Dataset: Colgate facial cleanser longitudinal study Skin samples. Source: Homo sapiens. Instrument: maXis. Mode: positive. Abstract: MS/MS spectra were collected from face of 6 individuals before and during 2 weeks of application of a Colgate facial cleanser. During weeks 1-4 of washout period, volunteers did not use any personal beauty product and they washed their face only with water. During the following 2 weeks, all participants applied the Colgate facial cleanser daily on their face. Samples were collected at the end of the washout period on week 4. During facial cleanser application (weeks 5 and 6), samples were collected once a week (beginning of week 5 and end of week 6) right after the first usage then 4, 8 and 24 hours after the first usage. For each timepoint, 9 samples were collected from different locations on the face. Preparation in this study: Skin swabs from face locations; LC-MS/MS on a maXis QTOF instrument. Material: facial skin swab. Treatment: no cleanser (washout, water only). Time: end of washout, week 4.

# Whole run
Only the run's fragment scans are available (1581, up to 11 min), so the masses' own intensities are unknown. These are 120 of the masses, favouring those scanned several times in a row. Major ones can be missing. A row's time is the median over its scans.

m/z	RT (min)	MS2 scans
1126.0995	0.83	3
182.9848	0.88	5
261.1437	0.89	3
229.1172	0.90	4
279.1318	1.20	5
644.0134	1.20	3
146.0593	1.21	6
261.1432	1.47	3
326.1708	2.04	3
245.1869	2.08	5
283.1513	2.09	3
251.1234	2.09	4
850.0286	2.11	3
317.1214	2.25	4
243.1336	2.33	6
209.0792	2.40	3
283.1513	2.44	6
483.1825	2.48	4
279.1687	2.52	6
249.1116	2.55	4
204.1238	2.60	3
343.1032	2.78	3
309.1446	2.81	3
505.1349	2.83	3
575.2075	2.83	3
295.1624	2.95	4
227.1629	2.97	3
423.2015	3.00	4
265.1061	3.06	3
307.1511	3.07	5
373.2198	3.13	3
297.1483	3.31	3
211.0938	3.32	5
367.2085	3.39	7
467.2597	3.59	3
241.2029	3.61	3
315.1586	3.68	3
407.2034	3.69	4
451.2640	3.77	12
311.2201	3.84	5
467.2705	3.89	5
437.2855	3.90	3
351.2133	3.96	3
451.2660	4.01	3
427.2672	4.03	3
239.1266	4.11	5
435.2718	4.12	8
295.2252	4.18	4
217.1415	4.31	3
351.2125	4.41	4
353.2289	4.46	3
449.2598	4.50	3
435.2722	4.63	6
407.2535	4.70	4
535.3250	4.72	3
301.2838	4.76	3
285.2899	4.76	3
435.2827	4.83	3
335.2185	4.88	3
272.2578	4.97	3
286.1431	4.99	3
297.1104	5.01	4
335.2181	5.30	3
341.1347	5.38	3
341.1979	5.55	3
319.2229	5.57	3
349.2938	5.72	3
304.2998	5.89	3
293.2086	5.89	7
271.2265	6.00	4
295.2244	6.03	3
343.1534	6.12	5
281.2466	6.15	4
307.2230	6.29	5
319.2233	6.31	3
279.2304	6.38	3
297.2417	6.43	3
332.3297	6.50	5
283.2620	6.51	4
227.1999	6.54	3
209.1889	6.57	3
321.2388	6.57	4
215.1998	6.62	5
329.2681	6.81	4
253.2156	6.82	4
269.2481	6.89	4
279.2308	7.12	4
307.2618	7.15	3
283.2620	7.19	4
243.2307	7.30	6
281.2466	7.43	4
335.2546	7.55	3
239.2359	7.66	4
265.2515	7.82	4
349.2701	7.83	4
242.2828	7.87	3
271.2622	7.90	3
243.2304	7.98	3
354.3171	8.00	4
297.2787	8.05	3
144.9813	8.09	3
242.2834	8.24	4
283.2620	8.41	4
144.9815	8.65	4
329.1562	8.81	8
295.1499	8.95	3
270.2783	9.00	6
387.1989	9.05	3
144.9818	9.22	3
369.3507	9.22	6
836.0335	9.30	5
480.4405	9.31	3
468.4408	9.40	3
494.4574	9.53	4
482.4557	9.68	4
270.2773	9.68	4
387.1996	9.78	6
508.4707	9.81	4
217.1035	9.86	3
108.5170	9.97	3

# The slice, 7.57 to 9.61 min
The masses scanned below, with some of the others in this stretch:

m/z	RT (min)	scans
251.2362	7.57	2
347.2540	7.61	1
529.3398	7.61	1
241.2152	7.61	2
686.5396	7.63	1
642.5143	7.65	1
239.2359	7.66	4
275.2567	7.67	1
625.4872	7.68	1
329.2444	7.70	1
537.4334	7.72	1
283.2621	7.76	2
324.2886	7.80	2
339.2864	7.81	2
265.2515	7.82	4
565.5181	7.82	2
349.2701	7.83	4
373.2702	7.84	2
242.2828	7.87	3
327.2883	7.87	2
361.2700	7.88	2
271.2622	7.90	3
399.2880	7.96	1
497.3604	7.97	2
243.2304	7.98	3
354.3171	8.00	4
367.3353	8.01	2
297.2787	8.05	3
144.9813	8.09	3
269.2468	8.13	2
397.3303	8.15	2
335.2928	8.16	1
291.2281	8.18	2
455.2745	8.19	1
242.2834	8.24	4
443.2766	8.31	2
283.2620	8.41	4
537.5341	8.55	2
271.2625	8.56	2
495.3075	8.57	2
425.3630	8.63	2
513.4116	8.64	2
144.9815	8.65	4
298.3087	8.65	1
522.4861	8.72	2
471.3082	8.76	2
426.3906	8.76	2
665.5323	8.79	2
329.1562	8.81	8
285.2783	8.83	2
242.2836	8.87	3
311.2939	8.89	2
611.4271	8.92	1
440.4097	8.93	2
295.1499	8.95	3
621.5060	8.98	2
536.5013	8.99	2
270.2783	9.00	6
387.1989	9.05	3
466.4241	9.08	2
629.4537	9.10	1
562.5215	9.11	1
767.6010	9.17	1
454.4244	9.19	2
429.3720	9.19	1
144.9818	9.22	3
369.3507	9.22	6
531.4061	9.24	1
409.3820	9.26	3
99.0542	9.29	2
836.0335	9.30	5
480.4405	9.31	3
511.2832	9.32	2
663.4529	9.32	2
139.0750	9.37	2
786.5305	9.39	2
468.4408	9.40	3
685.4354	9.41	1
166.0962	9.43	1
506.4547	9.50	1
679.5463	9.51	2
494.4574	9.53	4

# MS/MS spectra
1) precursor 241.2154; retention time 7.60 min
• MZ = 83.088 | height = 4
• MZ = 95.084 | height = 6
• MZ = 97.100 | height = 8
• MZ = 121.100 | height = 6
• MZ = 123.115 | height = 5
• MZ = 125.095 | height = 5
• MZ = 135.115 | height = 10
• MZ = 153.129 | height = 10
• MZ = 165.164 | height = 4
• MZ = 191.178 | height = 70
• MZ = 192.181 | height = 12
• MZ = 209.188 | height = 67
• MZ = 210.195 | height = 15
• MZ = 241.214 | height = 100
Tentative composition C15H29O2+. This scan alone may not settle the call.

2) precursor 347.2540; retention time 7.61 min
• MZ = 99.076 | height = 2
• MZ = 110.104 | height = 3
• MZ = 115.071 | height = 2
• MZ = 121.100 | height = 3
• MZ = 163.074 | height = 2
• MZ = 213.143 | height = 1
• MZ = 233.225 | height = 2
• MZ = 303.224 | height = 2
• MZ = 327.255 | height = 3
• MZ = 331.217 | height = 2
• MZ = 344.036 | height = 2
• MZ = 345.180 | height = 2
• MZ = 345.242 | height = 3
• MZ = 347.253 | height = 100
Tentative composition C20H36NaO3+. Another ion of the same compound would help confirm this.

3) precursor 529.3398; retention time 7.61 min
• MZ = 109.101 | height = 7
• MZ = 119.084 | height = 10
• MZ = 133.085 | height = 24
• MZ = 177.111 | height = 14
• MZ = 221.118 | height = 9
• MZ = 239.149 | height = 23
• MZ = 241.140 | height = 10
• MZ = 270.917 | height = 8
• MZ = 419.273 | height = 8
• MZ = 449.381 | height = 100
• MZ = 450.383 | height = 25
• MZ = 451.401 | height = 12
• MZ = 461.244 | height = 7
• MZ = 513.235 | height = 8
C25H53O9S+; most likely C25H52O9S as [M+H]+. No structure assigned. This scan alone may not settle the call. (p = 0.86).
Assigned peaks:
  449.381 C25H53O6+
  239.149 C10H23O6+
  221.118 C13H17O3+
  177.111 C8H17O4+
  133.085 C6H13O3+
  109.101 C8H13+
Ranked candidates for C25H52O9S [M+H]+:
  CCCCCCCCCCCCCCCOCCOCCOCCOCCOCCOS(=O)(=O)O: 0.38
  other: 0.62

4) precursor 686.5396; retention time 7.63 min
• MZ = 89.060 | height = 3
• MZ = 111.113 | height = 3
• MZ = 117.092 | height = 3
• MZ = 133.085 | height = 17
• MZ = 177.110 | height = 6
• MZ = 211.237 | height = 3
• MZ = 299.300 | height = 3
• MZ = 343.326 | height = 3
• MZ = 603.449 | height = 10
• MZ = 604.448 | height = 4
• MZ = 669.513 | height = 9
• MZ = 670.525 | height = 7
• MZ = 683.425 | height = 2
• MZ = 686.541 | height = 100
C35H76NO11+; most likely C35H72O11 as [M+NH4]+. No structure assigned.

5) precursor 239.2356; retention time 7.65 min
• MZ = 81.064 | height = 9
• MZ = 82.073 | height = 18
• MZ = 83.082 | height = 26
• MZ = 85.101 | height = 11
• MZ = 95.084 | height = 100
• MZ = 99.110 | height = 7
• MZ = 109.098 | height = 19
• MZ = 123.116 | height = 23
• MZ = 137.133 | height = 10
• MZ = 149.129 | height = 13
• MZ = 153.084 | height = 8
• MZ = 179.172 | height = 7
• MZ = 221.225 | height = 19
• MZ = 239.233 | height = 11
C16H31O+; most likely C16H30O as [M+H]+. No structure assigned. This scan alone may not settle the call. (p = 0.81).
Assigned peaks:
  221.225 C16H29+
  137.133 C10H17+
  123.116 C9H15+
  95.084 C7H11+
  85.101 C6H13+

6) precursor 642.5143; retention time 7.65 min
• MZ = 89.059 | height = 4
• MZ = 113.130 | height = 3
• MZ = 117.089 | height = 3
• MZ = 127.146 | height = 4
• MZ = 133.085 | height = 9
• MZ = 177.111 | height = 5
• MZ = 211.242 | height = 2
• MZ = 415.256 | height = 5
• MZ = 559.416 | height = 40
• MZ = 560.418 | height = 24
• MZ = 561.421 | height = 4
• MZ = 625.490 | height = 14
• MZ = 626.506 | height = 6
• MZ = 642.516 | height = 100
Tentative composition C33H72NO10+.

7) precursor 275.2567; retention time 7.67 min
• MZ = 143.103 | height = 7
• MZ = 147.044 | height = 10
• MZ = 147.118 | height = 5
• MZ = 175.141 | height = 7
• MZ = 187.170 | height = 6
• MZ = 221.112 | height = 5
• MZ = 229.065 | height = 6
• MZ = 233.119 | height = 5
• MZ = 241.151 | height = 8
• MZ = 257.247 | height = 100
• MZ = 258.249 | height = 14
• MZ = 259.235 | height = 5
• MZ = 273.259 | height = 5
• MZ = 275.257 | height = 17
Tentative composition C16H35O3+. This scan alone may not settle the call. (p = 0.69).
Assigned peaks:
  275.257 C16H35O3+ precursor
  257.247 C16H33O2+
  187.170 C11H23O2+

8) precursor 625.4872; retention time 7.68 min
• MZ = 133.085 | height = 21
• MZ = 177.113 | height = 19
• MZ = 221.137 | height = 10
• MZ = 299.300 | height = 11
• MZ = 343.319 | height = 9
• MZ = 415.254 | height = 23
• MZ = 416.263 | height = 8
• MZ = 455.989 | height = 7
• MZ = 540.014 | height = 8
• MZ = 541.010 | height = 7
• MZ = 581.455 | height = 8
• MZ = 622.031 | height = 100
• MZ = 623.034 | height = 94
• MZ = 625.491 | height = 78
Tentative composition C33H69O10+. Much of the strong signal is not assigned to this ion.

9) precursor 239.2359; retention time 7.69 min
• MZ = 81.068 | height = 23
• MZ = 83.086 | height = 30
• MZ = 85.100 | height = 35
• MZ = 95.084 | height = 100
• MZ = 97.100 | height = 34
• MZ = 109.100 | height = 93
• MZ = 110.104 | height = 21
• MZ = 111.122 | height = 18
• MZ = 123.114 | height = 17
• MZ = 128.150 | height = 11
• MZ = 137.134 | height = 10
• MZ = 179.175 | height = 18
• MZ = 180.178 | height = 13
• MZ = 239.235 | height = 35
The ion is C16H31O+. This scan alone may not settle the call. Much of the strong signal is not assigned to this ion.

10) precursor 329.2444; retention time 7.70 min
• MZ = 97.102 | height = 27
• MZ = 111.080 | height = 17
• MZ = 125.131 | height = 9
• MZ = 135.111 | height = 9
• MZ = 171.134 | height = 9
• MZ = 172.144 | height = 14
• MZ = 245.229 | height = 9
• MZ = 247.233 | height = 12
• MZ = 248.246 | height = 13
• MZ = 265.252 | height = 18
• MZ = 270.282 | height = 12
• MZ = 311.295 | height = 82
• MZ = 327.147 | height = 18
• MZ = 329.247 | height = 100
The ion is C20H34NaO2+. Another ion of the same compound would help confirm this.

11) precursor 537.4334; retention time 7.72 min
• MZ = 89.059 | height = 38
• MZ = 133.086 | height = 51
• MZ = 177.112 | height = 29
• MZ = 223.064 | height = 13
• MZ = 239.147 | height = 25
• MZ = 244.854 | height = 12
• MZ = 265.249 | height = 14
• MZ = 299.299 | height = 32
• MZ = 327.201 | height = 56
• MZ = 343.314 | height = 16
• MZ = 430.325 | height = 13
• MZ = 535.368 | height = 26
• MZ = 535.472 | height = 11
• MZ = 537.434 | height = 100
The ion is C29H61O8+. This scan alone may not settle the call.

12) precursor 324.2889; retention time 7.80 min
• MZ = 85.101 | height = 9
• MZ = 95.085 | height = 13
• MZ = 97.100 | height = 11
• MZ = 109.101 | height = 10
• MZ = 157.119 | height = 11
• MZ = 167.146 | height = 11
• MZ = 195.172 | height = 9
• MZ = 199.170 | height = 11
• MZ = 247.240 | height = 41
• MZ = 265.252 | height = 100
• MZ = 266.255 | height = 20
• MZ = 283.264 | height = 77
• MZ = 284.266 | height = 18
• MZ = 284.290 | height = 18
Tentative composition C20H38NO2+. (p = 0.64).
Assigned peaks:
  283.264 C18H35O2+
  265.252 C18H33O+
  247.240 C18H31+
  199.170 C12H23O2+
  109.101 C8H13+
  97.100 C7H13+
  95.085 C7H11+
  85.101 C6H13+

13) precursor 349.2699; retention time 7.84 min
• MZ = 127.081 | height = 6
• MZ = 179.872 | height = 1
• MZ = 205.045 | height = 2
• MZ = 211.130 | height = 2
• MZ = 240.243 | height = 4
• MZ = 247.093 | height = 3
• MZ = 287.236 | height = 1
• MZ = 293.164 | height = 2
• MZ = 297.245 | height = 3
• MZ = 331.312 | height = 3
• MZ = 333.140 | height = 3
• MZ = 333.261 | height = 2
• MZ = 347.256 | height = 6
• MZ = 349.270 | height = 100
Tentative composition C22H37O3+. This scan alone may not settle the call.

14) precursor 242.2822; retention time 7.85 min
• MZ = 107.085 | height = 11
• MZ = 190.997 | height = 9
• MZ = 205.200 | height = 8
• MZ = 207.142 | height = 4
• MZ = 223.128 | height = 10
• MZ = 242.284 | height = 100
Tentative composition C16H36N+.

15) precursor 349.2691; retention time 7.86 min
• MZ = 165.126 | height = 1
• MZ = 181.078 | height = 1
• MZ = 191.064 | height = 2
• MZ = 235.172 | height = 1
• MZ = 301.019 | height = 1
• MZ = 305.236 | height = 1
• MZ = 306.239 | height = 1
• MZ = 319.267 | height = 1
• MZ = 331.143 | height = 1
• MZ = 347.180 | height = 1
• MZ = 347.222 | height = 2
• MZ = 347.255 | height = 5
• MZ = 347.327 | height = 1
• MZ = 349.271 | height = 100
Tentative composition C20H38NaO3+. Another ion of the same compound would help confirm this.

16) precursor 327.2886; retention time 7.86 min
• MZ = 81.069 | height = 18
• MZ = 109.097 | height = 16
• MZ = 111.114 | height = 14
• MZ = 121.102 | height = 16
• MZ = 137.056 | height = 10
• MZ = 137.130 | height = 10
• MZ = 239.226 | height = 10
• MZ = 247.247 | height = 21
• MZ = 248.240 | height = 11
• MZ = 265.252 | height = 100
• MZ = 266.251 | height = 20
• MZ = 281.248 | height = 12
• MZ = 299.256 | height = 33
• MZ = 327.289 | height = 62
A weak lead: FA 18:1 ester of ethylene glycol, C20H38O3, [M+H]+. (p = 0.58).
Assigned peaks:
  327.289 C20H39O3+ precursor
  299.256 C18H35O3+
  281.248 C18H33O2+
  265.252 C18H33O+
  81.069 C6H9+

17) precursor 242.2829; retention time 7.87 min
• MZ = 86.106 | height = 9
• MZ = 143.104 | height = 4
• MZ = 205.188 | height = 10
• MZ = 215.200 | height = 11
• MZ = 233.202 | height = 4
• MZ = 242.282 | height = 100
Tentative composition C16H36N+.

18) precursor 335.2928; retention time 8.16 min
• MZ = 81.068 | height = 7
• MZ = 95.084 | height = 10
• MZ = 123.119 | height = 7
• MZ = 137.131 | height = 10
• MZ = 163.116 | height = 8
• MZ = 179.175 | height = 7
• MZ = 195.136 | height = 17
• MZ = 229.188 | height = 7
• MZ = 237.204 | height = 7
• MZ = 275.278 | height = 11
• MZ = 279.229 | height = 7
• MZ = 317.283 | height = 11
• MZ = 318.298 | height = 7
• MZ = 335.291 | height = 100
A weak lead: FA 22:3, C22H38O2, [M+H]+.

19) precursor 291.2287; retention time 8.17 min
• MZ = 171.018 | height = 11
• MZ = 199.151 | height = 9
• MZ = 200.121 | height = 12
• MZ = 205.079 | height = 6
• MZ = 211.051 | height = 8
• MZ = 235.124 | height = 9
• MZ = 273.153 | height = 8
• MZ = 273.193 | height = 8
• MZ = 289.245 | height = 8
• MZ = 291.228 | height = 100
The ion is C17H32NaO2+. Another ion of the same compound would help confirm this.

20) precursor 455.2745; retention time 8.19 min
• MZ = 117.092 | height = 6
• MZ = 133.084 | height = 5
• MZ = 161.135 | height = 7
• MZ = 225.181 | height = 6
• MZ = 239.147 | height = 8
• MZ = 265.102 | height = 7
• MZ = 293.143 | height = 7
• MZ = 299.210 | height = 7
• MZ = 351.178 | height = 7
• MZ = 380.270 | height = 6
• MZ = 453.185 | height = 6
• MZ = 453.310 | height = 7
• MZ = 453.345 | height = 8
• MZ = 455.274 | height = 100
Tentative composition C26H40NaO5+. Another ion of the same compound would help confirm this.

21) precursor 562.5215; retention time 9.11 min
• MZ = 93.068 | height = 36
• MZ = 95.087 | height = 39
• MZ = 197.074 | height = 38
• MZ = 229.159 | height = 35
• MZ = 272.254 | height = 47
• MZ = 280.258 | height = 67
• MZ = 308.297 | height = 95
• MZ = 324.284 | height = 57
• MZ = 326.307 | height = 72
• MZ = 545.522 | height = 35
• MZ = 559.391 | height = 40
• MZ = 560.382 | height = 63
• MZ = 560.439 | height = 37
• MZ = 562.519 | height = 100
Tentative composition C36H68NO3+. This scan alone may not settle the call.

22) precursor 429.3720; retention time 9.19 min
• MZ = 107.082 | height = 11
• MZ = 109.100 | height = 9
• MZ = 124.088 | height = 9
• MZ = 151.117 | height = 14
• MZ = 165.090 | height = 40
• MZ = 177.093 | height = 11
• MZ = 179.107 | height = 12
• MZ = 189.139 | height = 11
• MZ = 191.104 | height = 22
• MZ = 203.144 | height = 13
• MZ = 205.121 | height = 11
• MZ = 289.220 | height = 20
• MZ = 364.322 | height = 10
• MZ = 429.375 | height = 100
Tentative composition C29H49O2+.

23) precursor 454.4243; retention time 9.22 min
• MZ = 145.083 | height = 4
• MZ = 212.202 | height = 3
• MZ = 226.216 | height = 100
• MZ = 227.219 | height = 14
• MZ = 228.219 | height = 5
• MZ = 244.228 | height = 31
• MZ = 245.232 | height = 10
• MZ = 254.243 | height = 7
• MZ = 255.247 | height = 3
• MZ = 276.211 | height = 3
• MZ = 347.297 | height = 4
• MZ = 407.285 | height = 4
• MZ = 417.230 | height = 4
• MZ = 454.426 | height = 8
C28H56NO3+; most likely C28H55NO3 as [M+H]+. No structure assigned. This scan alone may not settle the call. (p = 0.76).
Assigned peaks:
  454.426 C28H56NO3+ precursor
  244.228 C14H30NO2+
  226.216 C14H28NO+
Ranked candidates for C28H55NO3 [M+H]+:
  12-(hexadecanoylamino)dodecanoic acid, CCCCCCCCCCCCCCCC(=O)NCCCCCCCCCCCC(=O)O: 0.31
  other: 0.69

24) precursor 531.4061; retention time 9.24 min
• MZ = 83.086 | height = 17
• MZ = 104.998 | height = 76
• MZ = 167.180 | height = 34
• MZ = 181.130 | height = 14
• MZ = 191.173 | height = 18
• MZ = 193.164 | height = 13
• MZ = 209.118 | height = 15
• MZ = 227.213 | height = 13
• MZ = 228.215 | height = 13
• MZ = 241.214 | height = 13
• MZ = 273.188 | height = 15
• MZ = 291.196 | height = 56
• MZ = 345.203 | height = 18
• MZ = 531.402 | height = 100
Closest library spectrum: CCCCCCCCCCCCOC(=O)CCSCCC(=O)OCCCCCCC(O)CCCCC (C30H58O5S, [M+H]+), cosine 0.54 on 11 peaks; too weak to name it. No confident formula. Low-mass fragments fit 167.180 C12H23+, 83.086 C6H11+.

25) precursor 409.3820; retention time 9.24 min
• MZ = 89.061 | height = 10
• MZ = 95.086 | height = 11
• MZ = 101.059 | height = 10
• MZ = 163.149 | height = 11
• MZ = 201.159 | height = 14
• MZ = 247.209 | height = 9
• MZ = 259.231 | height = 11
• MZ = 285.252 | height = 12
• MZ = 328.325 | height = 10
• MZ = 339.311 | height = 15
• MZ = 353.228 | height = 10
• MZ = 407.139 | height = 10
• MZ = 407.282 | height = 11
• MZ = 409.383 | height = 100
Tentative composition C30H49+. This scan alone may not settle the call.

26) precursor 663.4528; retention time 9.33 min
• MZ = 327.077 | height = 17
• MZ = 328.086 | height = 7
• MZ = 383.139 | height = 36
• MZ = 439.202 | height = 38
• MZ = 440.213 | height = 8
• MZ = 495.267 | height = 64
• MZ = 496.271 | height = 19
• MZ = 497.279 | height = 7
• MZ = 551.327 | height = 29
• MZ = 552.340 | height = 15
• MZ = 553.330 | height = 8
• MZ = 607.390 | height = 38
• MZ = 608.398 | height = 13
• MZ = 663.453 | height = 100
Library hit: Tris(2,4-di-tert-butylphenyl)phosphate; C42H63O4P; [M+H]+; CC(C)(C)c1ccc(OP(=O)(Oc2ccc(C(C)(C)C)cc2C(C)(C)C)Oc2ccc(C(C)(C)C)cc2C(C)(C)C)c(C(C)(C)C)c1.
Assigned peaks:
  663.453 C42H64O4P+ precursor
  607.390 C38H56O4P+
  551.327 C34H48O4P+
  497.279 C30H42O4P+
  495.267 C30H40O4P+
  439.202 C26H32O4P+
  383.139 C22H24O4P+
  327.077 C18H16O4P+

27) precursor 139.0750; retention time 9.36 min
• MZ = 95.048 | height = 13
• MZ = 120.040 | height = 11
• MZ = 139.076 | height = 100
The ion is C8H11O2+. This scan alone may not settle the call.

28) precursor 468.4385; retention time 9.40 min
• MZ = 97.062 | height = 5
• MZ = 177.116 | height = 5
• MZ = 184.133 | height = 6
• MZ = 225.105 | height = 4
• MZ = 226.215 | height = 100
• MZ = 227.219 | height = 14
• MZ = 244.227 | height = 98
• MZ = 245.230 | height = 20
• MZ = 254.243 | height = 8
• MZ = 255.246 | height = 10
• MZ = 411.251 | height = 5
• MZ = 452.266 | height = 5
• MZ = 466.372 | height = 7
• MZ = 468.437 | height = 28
Tentative composition C29H58NO3+. This scan alone may not settle the call. (p = 0.88).
Assigned peaks:
  468.437 C29H58NO3+ precursor
  244.227 C14H30NO2+
  226.215 C14H28NO+
  184.133 C10H18NO2+

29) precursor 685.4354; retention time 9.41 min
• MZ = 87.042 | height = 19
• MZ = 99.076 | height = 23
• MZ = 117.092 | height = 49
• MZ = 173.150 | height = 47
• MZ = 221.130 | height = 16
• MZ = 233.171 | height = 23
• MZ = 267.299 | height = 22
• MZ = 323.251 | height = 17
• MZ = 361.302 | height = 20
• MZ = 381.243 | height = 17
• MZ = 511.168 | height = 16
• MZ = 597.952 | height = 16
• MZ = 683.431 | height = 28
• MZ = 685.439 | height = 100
Comes out with scan 26, and together they fit one molecule, C42H63O4P, as [M+H]+ there and [M+Na]+ here. The ion is then C42H63NaO4P+.

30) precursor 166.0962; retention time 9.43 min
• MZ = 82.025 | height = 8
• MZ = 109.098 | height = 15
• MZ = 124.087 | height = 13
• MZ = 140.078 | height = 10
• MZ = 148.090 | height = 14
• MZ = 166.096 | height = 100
Tentative composition C8H12N3O+. This scan alone may not settle the call.

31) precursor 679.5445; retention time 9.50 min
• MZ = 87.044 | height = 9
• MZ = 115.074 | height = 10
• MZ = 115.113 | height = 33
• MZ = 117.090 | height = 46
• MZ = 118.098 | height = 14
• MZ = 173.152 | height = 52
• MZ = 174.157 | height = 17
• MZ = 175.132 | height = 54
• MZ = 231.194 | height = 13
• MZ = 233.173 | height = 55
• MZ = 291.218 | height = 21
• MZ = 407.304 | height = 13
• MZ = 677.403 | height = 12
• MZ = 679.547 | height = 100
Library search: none. No confident formula. Low-mass fragments fit 118.098 C4H12N3O+, 115.113 C7H15O+, 87.044 C4H7O2+.

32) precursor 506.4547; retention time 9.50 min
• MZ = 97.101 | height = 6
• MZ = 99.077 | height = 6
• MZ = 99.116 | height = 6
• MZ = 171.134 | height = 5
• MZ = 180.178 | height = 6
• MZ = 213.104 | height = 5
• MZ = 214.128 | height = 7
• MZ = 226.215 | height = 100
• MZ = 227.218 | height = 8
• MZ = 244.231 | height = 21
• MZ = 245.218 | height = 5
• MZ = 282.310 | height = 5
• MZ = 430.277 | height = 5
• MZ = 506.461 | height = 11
Tentative composition C32H60NO3+. (p = 0.84).
Assigned peaks:
  506.461 C32H60NO3+ precursor
  226.215 C14H28NO+
  99.116 C7H15+
  97.101 C7H13+

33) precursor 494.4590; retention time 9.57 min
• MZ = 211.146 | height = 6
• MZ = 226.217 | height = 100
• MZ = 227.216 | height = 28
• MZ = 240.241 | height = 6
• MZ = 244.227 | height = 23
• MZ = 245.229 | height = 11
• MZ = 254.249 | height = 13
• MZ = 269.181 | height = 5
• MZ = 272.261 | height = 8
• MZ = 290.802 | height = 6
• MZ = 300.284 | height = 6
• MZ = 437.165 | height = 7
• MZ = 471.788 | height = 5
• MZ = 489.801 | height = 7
Tentative composition C31H60NO3+. This scan alone may not settle the call. (p = 0.78).
Assigned peaks:
  254.249 C16H32NO+
  244.227 C14H30NO2+
  226.217 C14H28NO+
  211.146 C16H19+

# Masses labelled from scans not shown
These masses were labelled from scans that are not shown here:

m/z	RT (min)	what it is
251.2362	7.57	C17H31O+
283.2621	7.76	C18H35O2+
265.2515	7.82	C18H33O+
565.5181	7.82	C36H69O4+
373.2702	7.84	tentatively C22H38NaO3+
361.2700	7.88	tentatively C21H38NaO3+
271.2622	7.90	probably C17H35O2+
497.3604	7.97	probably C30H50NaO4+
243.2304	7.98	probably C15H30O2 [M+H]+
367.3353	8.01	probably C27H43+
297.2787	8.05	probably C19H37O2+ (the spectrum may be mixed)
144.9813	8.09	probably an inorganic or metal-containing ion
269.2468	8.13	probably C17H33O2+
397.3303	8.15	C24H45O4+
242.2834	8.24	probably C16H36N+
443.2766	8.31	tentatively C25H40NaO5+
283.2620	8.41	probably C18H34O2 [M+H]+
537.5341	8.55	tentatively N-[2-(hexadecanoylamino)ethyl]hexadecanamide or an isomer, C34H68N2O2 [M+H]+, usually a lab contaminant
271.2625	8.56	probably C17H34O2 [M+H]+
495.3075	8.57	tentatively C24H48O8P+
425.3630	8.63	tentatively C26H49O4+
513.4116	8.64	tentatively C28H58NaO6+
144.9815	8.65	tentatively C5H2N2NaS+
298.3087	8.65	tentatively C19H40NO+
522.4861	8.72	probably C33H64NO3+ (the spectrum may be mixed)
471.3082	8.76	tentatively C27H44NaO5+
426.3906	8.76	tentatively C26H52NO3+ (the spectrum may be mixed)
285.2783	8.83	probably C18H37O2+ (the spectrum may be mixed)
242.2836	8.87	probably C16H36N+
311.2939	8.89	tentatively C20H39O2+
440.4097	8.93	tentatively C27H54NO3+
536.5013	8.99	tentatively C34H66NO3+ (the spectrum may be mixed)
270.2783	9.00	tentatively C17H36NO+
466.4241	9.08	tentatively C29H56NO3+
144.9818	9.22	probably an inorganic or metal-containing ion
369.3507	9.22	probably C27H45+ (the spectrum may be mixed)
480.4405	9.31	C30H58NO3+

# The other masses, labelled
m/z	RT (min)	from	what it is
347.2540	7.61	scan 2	tentatively C20H36NaO3+
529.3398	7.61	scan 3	probably C25H52O9S [M+H]+
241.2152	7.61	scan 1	tentatively C15H29O2+
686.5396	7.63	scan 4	probably C35H72O11 [M+NH4]+
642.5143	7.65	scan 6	tentatively C33H72NO10+
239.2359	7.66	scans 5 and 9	probably C16H30O [M+H]+
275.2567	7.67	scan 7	tentatively C16H35O3+
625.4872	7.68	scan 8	tentatively C33H69O10+ (the spectrum may be mixed), in a PEG-type series, so probably a contaminant
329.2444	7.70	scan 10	probably C20H34NaO2+
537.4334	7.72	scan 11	probably C29H61O8+, in a PEG-type series, so probably a contaminant
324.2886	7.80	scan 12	tentatively C20H38NO2+
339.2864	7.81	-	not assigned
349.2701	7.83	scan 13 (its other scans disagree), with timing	tentatively C22H37O3+, though it may just be [M+Na]+ of the molecule that gives 327.2883 (tentatively FA 18:1 ester of ethylene glycol), usually a lab contaminant
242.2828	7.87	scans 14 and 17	tentatively C16H36N+
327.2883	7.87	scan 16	tentatively FA 18:1 ester of ethylene glycol, C20H38O3 [M+H]+, usually a lab contaminant
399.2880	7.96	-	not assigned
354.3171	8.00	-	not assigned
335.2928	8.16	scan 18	tentatively FA 22:3, C22H38O2 [M+H]+
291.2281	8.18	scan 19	probably C17H32NaO2+
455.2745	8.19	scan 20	tentatively C26H40NaO5+
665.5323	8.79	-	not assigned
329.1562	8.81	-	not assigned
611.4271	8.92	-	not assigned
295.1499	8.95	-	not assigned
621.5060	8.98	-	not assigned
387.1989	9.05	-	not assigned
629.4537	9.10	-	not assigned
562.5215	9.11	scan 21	tentatively C36H68NO3+
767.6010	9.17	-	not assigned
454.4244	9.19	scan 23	probably C28H55NO3 [M+H]+
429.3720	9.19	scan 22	tentatively C29H49O2+
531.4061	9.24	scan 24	not assigned
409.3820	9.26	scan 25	tentatively C30H49+
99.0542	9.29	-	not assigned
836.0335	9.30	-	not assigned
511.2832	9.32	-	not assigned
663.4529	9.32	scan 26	putatively Tris(2,4-di-tert-butylphenyl)phosphate, C42H63O4P [M+H]+, usually a lab contaminant
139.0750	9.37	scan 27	probably C8H11O2+
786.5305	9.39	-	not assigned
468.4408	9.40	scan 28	tentatively C29H58NO3+
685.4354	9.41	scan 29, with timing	probably [M+Na]+ of the molecule that gives 663.4529 (putatively Tris(2,4-di-tert-butylphenyl)phosphate), usually a lab contaminant
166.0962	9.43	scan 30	tentatively C8H12N3O+
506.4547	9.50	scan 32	tentatively C32H60NO3+
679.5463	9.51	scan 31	not assigned
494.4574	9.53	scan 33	tentatively C31H60NO3+

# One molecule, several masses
- At 9.32 min, 2 masses probably come from one molecule, putatively Tris(2,4-di-tert-butylphenyl)phosphate (C42H63O4P), usually a lab contaminant: 663.4529 [M+H]+ and 685.4354 [M+Na]+.